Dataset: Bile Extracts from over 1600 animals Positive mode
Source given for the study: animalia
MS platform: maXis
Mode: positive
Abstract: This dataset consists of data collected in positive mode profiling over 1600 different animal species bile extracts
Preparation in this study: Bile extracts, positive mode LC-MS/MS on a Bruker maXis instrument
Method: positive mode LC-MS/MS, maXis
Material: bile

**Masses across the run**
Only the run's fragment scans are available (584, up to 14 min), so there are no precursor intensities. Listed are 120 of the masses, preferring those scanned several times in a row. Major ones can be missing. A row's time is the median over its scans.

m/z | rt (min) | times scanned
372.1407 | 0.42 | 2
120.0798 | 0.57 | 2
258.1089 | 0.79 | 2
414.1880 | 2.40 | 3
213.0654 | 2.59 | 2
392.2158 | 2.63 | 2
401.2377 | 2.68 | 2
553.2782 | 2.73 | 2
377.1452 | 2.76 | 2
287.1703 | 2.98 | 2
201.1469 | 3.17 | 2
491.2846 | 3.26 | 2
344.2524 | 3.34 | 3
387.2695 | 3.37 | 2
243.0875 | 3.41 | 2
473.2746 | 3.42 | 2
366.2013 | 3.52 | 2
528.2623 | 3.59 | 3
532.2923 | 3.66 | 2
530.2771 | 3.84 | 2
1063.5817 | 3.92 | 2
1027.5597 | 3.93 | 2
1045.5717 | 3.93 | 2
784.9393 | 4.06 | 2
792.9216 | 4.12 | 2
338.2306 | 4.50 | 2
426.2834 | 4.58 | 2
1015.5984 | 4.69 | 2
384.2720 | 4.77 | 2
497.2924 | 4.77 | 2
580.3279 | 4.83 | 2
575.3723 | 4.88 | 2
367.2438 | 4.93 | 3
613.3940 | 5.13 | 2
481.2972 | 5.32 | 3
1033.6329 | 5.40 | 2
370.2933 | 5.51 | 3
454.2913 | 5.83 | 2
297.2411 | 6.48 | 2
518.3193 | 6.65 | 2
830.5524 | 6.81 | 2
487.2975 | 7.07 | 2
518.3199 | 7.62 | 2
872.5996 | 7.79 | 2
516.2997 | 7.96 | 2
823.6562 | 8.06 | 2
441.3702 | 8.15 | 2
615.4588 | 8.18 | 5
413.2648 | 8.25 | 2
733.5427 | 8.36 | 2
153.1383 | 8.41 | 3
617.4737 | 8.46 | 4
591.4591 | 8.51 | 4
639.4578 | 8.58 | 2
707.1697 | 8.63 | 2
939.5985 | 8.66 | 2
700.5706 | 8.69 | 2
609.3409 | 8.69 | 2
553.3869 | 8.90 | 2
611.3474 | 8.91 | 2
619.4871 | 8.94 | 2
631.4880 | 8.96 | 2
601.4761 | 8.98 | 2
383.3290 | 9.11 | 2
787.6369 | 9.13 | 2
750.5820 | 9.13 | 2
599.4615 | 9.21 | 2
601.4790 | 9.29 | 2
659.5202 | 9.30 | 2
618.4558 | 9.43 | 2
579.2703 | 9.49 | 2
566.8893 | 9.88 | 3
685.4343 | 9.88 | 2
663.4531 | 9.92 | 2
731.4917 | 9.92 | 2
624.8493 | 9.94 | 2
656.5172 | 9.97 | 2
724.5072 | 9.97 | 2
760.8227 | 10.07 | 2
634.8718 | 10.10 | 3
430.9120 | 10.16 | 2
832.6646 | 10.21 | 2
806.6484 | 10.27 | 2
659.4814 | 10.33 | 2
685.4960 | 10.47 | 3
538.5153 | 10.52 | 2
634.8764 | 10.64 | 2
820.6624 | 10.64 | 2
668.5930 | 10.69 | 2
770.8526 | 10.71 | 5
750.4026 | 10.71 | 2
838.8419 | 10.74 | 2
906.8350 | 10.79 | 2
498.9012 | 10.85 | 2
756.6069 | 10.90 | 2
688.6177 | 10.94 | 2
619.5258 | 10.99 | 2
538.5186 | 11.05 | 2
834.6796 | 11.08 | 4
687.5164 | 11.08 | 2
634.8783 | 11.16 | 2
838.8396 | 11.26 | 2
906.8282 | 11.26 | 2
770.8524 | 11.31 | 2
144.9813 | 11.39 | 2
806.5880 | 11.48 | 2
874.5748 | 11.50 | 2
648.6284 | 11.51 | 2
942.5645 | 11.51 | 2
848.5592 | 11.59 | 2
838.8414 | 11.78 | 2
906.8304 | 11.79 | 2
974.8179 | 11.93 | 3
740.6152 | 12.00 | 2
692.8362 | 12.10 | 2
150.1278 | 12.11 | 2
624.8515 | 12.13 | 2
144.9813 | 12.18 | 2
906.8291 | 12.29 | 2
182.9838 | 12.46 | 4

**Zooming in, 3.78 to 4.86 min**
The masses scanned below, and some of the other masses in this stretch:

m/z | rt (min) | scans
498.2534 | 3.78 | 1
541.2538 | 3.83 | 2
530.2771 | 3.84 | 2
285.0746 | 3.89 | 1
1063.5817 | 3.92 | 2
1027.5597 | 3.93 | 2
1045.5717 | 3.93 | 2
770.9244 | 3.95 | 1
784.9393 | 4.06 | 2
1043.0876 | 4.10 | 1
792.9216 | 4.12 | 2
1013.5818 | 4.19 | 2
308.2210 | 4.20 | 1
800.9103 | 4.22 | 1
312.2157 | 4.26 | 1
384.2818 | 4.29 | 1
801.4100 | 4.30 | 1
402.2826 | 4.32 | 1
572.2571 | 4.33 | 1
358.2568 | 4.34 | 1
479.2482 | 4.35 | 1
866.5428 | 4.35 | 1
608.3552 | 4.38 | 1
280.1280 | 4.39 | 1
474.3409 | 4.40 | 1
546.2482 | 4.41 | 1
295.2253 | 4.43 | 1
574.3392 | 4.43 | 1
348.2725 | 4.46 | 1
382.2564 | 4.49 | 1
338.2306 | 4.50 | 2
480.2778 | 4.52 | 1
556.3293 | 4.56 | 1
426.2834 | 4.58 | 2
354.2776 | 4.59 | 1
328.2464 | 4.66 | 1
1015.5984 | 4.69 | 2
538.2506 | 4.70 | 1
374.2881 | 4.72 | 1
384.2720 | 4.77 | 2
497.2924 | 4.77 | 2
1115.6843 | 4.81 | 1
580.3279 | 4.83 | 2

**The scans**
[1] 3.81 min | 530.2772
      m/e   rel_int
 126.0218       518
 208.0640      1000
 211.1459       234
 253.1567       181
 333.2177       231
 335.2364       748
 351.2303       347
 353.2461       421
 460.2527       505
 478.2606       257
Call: Ion formula C26H44NO8S+; adduct and structure open. (p = 0.96). Class: Steroids and steroid derivatives.
Structure candidates for C26H43NO8S [M+H]+, most likely first: CC(C=CC(=O)NCCS(=O)(=O)O)C1CCC2C3C(O)C(O)C4CC(O)CCC4(C)C3CC(O)C12C: 0.12; CC(CCC(=O)NCCS(=O)(=O)O)C1CCC2C3C(OO)C=C4CC(O)CCC4(C)C3CC(O)C12C (in silico): 0.03; something else: 0.85
Annotated peaks: m/z 333.2177 C24H29O+; m/z 253.1567 C18H21O+; m/z 211.1459 C16H19+; m/z 208.0640 C7H14NO4S+; m/z 126.0218 C2H8NO3S+

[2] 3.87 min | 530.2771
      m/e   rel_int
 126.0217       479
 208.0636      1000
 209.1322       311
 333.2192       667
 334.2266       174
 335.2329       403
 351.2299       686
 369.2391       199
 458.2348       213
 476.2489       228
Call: C26H44NO8S+; most likely C26H43NO8S as [M+H]+. No structure assigned. (p = 0.95). Class: Steroids and steroid derivatives.
Structure candidates for C26H43NO8S [M+H]+, most likely first: CC(C=CC(=O)NCCS(=O)(=O)O)C1CCC2C3C(O)C(O)C4CC(O)CCC4(C)C3CC(O)C12C: 0.10; something else: 0.90
Annotated peaks: m/z 476.2489 C26H38NO5S+ (loss of 3 H2O); m/z 458.2348 C26H36NO4S+; m/z 369.2391 C24H33O3+; m/z 335.2329 C24H31O+; m/z 209.1322 C16H17+; m/z 208.0636 C7H14NO4S+; m/z 126.0217 C2H8NO3S+

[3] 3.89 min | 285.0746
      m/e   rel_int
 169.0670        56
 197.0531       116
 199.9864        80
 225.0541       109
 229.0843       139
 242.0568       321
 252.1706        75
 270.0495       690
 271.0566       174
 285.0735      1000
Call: C16H13O5+; most likely C16H12O5 as [M+H]+. No structure assigned. (p = 0.90).
Annotated peaks: m/z 285.0735 precursor; m/z 271.0566 C15H11O5+ (loss of CH2); m/z 229.0843 C14H13O3+ (loss of C2O2); m/z 225.0541 C14H9O3+ (loss of C2H4O2)

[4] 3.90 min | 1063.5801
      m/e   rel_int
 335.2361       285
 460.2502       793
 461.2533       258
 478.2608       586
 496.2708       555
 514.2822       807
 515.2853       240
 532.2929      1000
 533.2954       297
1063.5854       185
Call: Ion formula C52H91N2O16S2+; adduct and structure open. (p = 0.94) Class: Steroids and steroid derivatives.

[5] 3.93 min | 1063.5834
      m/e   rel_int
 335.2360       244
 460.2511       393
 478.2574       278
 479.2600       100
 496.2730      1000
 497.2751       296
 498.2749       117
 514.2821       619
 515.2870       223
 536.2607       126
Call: Ion formula C52H91N2O16S2+; adduct and structure open. (p = 0.94) Class: Steroids and steroid derivatives.

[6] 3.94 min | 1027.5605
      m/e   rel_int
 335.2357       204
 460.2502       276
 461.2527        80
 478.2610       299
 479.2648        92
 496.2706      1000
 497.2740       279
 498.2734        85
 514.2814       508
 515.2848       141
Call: Ion formula C52H87N2O14S2+; adduct and structure open. (p = 0.99)

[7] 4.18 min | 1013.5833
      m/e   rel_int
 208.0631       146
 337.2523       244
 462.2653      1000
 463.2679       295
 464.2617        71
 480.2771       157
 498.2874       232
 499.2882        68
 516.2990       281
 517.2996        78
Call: Tentative composition C52H89N2O13S2+. Another ion of the same compound would help confirm this. (p = 0.54).
Annotated peaks: m/z 208.0631 C7H14NO4S+

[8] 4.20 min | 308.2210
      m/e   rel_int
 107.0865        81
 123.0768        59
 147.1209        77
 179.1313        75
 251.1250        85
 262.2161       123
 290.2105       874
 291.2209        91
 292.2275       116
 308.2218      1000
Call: C18H30NO3+; most likely C18H29NO3 as [M+H]+. No structure assigned. (p = 0.83).
Structure candidates for C18H29NO3 [M+H]+, most likely first: O=C(O)CC1(CN2CC3(CCCCC3)CC2=O)CCCCC1: 0.40; something else: 0.60
Annotated peaks: m/z 308.2218 precursor; m/z 290.2105 C18H28NO2+ (loss of H2O); m/z 262.2161 C17H28NO+ (loss of CH2O2); m/z 107.0865 C8H11+

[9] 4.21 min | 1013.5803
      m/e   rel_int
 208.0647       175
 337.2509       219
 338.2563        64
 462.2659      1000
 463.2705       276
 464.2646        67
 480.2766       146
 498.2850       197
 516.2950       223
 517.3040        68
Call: Tentative composition C52H89N2O13S2+. Another ion of the same compound would help confirm this. (p = 0.64).
Annotated peaks: m/z 208.0647 C7H14NO4S+

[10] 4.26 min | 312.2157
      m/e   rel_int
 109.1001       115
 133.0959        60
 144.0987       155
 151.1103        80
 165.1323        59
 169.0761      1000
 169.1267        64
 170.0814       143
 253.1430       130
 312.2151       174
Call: Ion formula C17H30NO4+; adduct and structure open. This scan alone may not settle the call. Much of the strong signal is not assigned to this ion.

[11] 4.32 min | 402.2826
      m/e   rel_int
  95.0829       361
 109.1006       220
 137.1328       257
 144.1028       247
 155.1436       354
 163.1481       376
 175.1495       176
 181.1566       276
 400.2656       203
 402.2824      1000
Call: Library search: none. No formula scored well. By mass alone: 163.1481 C12H19+, 144.1028 C7H14NO2+, 137.1328 C10H17+.

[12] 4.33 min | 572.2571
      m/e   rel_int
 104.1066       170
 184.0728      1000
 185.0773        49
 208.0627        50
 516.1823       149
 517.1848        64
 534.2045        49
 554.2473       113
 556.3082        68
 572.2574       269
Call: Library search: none. No formula scored well. Mass differences fit H2O to 554.2473. By mass alone: 104.1066 C5H14NO+.

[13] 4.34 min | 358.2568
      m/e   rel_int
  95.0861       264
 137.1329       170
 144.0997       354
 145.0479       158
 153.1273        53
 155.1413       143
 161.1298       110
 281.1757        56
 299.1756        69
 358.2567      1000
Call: Tentative composition C19H36NO5+. (p = 0.56).
Annotated peaks: m/z 358.2567 precursor; m/z 281.1757 C16H25O4+; m/z 155.1413 C10H19O+; m/z 153.1273 C10H17O+; m/z 145.0479 C6H9O4+; m/z 144.0997 C7H14NO2+; m/z 137.1329 C10H17+; m/z 95.0861 C7H11+

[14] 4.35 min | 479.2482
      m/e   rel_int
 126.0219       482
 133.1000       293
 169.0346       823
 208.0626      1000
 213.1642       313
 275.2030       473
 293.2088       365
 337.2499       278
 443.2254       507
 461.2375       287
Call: Tentative composition C26H39O6S+. Another ion of the same compound would help confirm this. (p = 0.58).
Annotated peaks: m/z 461.2375 C26H37O5S+ (loss of H2O); m/z 443.2254 C26H35O4S+ (loss of 2 H2O); m/z 337.2499 C24H33O+ (loss of C2H6O5S); m/z 293.2088 C18H29O3+ (loss of C8H10O3S); m/z 275.2030 C15H31O2S+; m/z 133.1000 C10H13+

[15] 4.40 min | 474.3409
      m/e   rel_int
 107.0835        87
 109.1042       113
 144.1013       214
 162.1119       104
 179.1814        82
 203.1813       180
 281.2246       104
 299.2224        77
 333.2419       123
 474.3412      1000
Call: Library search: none. No formula scored well.

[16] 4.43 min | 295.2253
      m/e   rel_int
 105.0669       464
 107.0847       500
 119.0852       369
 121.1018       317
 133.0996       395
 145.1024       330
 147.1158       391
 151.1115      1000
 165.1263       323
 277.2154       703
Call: C18H31O3+; most likely C18H30O3 as [M+H]+. No structure assigned. (p = 0.76).
Annotated peaks: m/z 277.2154 C18H29O2+ (loss of H2O); m/z 165.1263 C11H17O+ (loss of C7H14O2); m/z 151.1115 C10H15O+ (loss of C8H16O2); m/z 147.1158 C11H15+ (loss of C7H16O3); m/z 145.1024 C11H13+; m/z 133.0996 C10H13+ (loss of C8H18O3); m/z 121.1018 C9H13+ (loss of C9H18O3); m/z 119.0852 C9H11+ (loss of C9H20O3); m/z 107.0847 C8H11+ (loss of C10H20O3)

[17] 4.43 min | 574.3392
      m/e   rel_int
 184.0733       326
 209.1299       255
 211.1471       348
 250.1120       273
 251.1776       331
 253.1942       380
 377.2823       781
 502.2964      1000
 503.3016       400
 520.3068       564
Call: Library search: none. Candidate ion formulas, none certain: C29H52NO8S+ 0.16. Mass differences fit 3 H2O to 520.3068.

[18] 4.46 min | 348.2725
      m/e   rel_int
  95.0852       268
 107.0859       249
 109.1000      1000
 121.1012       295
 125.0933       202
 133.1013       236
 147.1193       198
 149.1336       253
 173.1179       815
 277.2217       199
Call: C18H38NO5+; most likely C18H34O5 as [M+NH4]+. No structure assigned. (p = 0.84).
Annotated peaks: m/z 173.1179 C9H17O3+ (loss of C9H21NO2); m/z 149.1336 C11H17+; m/z 133.1013 C10H13+; m/z 121.1012 C9H13+; m/z 109.1000 C8H13+; m/z 107.0859 C8H11+; m/z 95.0852 C7H11+

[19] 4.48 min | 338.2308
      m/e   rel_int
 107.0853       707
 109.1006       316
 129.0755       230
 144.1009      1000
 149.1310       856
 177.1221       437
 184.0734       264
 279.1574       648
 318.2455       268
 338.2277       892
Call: Likely the lipid CAR 12:3 (C19H31NO4, [M+H]+). (p = 0.75).
Annotated peaks: m/z 338.2277 precursor; m/z 279.1574 C16H23O4+ (loss of C3H9N); m/z 149.1310 C11H17+ (loss of C8H15NO4); m/z 144.1009 C7H14NO2+ (loss of C12H18O2); m/z 109.1006 C8H13+; m/z 107.0853 C8H11+

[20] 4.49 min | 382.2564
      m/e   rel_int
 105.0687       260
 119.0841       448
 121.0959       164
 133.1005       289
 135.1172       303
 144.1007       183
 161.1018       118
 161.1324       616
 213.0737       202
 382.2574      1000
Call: Tentative composition C21H36NO5+. (p = 0.54).
Annotated peaks: m/z 382.2574 precursor; m/z 213.0737 C10H13O5+ (loss of C11H23N); m/z 161.1324 C12H17+; m/z 144.1007 C7H14NO2+; m/z 135.1172 C10H15+; m/z 133.1005 C10H13+; m/z 119.0841 C9H11+; m/z 105.0687 C8H9+

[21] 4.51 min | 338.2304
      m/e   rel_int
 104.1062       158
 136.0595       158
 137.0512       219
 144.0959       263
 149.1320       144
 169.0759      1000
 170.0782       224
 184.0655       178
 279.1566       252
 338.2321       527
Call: Ion formula C19H32NO4+; adduct and structure open. This scan alone may not settle the call. Much of the strong signal is not assigned to this ion.

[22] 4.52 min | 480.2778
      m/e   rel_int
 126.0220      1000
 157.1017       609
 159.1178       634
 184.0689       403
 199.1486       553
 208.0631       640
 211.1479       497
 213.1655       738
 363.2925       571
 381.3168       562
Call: Likely Taurocholic acid, CC(CCC(=O)NCCS(=O)(=O)O)C1CCC2C3C(O)CC4CC(O)CCC4(C)C3CC(O)C12C or a close isomer (C26H45NO7S, [M+H-2H2O]+). (p = 0.83). Class: Steroids and steroid derivatives.
Structure candidates for C26H45NO7S [M+H-2H2O]+, most likely first: Taurocholic acid, CC(CCC(=O)NCCS(=O)(=O)O)C1CCC2C3C(O)CC4CC(O)CCC4(C)C3CC(O)C12C: 0.12; something else: 0.88
Annotated peaks: m/z 213.1655 C13H25S+; m/z 211.1479 C16H19+; m/z 208.0631 C7H14NO4S+; m/z 157.1017 C12H13+; m/z 126.0220 C2H8NO3S+

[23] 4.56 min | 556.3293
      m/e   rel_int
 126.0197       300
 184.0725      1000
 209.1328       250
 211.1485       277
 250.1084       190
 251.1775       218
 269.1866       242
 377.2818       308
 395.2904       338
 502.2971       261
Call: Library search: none. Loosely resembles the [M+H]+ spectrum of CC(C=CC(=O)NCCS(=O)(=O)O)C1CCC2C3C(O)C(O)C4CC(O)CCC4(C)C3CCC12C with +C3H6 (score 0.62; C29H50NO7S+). Candidate ion formulas, none certain: C29H50NO7S+ 0.23. Mass differences fit 3 H2O to 502.2971.

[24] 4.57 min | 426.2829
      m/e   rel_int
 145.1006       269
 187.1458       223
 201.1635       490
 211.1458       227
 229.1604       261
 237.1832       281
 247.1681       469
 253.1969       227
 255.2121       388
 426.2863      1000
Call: Tentative composition C23H40NO6+. This scan alone may not settle the call. (p = 0.76).
Structure candidates for C23H39NO6 [M+H]+, most likely first: CC12CCC(O)CC1CCC1C2C(O)CC2(C)C1CCC2(O)C(CO)NCC(=O)O: 0.11; something else: 0.89
Annotated peaks: m/z 426.2863 precursor; m/z 247.1681 C16H23O2+ (loss of C7H17NO4); m/z 237.1832 C15H25O2+ (loss of C8H15NO4); m/z 211.1458 C16H19+; m/z 201.1635 C15H21+; m/z 187.1458 C14H19+; m/z 145.1006 C11H13+

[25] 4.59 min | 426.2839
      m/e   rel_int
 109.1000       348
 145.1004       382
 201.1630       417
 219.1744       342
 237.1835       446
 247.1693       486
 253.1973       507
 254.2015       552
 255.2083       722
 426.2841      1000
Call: Tentative composition C23H40NO6+. (p = 0.78).
Structure candidates for C23H39NO6 [M+H]+, most likely first: CC12CCC(O)CC1CCC1C2C(O)CC2(C)C1CCC2(O)C(CO)NCC(=O)O: 0.15; something else: 0.85
Annotated peaks: m/z 426.2841 precursor; m/z 247.1693 C16H23O2+ (loss of C7H17NO4); m/z 237.1835 C15H25O2+ (loss of C8H15NO4); m/z 219.1744 C15H23O+; m/z 201.1630 C15H21+; m/z 145.1004 C11H13+; m/z 109.1000 C8H13+

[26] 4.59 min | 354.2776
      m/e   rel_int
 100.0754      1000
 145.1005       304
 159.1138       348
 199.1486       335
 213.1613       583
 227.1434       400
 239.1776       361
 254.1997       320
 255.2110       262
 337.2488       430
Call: Tentatively CC(CCC(N)=O)C1CCC2=C3CCC4CC(O)CCC4(C)C3CC(O)C21C (C24H39NO3, [M+H-2H2O]+). (p = 0.60).
Structure candidates for C24H39NO3 [M+H-2H2O]+, most likely first: CC(CCC(N)=O)C1CCC2=C3CCC4CC(O)CCC4(C)C3CC(O)C21C: 0.60; CC(CCC(N)=O)C1CCC2C3C(=O)CC4CC(O)CCC4(C)C3CCC12C: 0.04; something else: 0.36
Annotated peaks: m/z 337.2488 C24H33O+ (loss of NH3); m/z 255.2110 C19H27+ (loss of C5H9NO); m/z 239.1776 C18H23+ (loss of C6H13NO); m/z 227.1434 C16H19O+ (loss of C8H17N); m/z 213.1613 C16H21+ (loss of C8H15NO); m/z 199.1486 C15H19+ (loss of C9H17NO); m/z 145.1005 C11H13+; m/z 100.0754 C5H10NO+

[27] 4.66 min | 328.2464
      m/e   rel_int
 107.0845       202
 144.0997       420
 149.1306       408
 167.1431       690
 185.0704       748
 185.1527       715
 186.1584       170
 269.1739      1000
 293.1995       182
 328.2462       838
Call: Tentative composition C18H34NO4+. (p = 0.76).
Annotated peaks: m/z 328.2462 precursor; m/z 269.1739 C15H25O4+ (loss of C3H9N); m/z 185.1527 C11H21O2+ (loss of C7H13NO2); m/z 167.1431 C11H19O+ (loss of C7H15NO3); m/z 149.1306 C11H17+ (loss of C7H17NO4); m/z 144.0997 C7H14NO2+ (loss of C11H20O2); m/z 107.0845 C8H11+

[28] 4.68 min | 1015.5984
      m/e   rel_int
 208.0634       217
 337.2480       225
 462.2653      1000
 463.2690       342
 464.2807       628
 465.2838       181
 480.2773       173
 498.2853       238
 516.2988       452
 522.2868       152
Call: Tentative composition C54H88NaO16+. Another ion of the same compound would help confirm this.

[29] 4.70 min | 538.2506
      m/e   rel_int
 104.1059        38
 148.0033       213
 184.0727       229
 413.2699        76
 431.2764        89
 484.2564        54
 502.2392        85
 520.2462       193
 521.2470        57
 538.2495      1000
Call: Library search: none. No formula scored well. By mass alone: 104.1059 C5H14NO+.

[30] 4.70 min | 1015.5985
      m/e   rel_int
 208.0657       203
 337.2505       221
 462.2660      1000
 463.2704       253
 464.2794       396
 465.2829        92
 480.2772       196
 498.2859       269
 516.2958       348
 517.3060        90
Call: Tentative composition C54H88NaO16+. Another ion of the same compound would help confirm this.

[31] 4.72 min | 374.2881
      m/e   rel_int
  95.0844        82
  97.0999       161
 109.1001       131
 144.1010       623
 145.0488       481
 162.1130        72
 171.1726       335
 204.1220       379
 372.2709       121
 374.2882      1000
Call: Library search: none. No formula scored well. By mass alone: 97.0999 C7H13+.

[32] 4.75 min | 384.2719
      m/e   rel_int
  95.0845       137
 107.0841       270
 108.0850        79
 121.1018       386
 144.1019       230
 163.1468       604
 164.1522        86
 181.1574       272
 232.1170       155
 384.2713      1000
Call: Ion formula C21H38NO5+; adduct and structure open. (p = 0.97).
Annotated peaks: m/z 384.2713 precursor; m/z 232.1170 C10H18NO5+ (loss of C11H20); m/z 181.1574 C12H21O+; m/z 163.1468 C12H19+; m/z 144.1019 C7H14NO2+; m/z 121.1018 C9H13+; m/z 107.0841 C8H11+; m/z 95.0845 C7H11+

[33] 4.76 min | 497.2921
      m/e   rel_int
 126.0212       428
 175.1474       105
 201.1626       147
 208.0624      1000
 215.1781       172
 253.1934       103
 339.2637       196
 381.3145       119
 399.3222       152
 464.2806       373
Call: Ion formula C27H45O6S+; adduct and structure open. This scan alone may not settle the call. Much of the strong signal is not assigned to this ion.

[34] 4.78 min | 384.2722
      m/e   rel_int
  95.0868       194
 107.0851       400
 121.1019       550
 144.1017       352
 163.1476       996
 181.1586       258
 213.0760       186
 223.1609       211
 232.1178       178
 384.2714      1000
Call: Ion formula C21H38NO5+; adduct and structure open. (p = 0.97).
Annotated peaks: m/z 232.1178 C10H18NO5+ (loss of C11H20); m/z 213.0760 C10H13O5+ (loss of C11H25N); m/z 181.1586 C12H21O+; m/z 163.1476 C12H19+; m/z 144.1017 C7H14NO2+; m/z 121.1019 C9H13+; m/z 107.0851 C8H11+; m/z 95.0868 C7H11+

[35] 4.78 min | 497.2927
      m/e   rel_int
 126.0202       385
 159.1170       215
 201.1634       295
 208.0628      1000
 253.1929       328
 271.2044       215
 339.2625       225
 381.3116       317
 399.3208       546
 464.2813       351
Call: Tentative composition C27H45O6S+. (p = 0.67). Class: Steroids and steroid derivatives.
Annotated peaks: m/z 399.3208 C27H43O2+ (loss of H2O4S); m/z 271.2044 C19H27O+; m/z 253.1929 C19H25+; m/z 201.1634 C15H21+; m/z 159.1170 C12H15+

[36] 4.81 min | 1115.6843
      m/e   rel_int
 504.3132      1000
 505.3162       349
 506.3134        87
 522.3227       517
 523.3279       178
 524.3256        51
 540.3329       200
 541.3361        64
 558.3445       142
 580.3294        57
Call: Ion formula C58H103N2O14S2+; adduct and structure open. (p = 0.93) Class: Steroids and steroid derivatives.

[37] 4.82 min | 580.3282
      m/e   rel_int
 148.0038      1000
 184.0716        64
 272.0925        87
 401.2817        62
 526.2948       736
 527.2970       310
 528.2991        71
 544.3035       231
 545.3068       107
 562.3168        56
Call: Level 3: related to the [M+Na]+ ion of (((3a,7a,14a)-3,7,14-trihydroxy-24-oxocholan-24-yl)amino)ethanesulfonic acid, CC(CCC(=O)NCCS(=O)(=O)O)C1CCC2(O)C3C(O)CC4CC(O)CCC4(C)C3CCC12C, with +C3H6 (+42.0470 Da). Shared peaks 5, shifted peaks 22. Formula C29H51NO7S, [M+Na]+. The link is tentative.
Annotated peaks: m/z 562.3168 C29H49NNaO6S+ (loss of H2O)

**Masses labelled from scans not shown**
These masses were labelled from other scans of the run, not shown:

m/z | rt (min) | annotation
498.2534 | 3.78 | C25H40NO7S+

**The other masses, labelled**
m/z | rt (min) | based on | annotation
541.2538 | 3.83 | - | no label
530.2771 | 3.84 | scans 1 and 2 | probably C26H43NO8S [M+H]+
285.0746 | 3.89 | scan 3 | probably C16H12O5 [M+H]+
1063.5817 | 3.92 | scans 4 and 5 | C52H91N2O16S2+
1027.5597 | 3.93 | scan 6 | C52H87N2O14S2+
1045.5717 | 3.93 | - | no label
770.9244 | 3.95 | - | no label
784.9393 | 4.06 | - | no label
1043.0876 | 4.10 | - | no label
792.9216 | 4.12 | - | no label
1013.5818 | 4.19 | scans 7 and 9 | tentatively C52H89N2O13S2+
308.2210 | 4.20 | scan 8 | probably C18H29NO3 [M+H]+
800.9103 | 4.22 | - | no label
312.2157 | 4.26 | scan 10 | probably C17H30NO4+ (the spectrum may be mixed)
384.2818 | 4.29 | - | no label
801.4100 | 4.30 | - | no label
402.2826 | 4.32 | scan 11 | no label
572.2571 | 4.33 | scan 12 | no label
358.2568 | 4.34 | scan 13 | tentatively C19H36NO5+
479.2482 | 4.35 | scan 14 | tentatively C26H39O6S+
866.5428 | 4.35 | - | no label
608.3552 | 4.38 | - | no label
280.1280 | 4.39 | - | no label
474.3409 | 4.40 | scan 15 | no label
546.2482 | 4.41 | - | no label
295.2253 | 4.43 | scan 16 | probably C18H30O3 [M+H]+
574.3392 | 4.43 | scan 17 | no label
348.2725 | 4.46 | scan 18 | probably C18H34O5 [M+NH4]+
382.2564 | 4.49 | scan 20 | tentatively C21H36NO5+
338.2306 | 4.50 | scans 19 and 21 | likely CAR 12:3, C19H31NO4 [M+H]+
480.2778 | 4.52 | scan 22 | likely Taurocholic acid or an isomer, C26H45NO7S [M+H-2H2O]+
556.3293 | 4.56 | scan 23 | no label
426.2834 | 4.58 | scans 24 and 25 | tentatively C23H40NO6+
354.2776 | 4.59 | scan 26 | tentatively CC(CCC(N)=O)C1CCC2=C3CCC4CC(O)CCC4(C)C3CC(O)C21C, C24H39NO3 [M+H-2H2O]+
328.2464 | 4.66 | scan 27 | tentatively C18H34NO4+
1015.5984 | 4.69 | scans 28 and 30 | tentatively C54H88NaO16+
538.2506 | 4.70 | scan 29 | no label
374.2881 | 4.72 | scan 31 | no label
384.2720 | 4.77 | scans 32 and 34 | C21H38NO5+
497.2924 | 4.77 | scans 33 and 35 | probably C27H45O6S+ (the spectrum may be mixed)
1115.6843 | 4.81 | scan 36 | C58H103N2O14S2+
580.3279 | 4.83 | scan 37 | probably C29H51NO7S [M+Na]+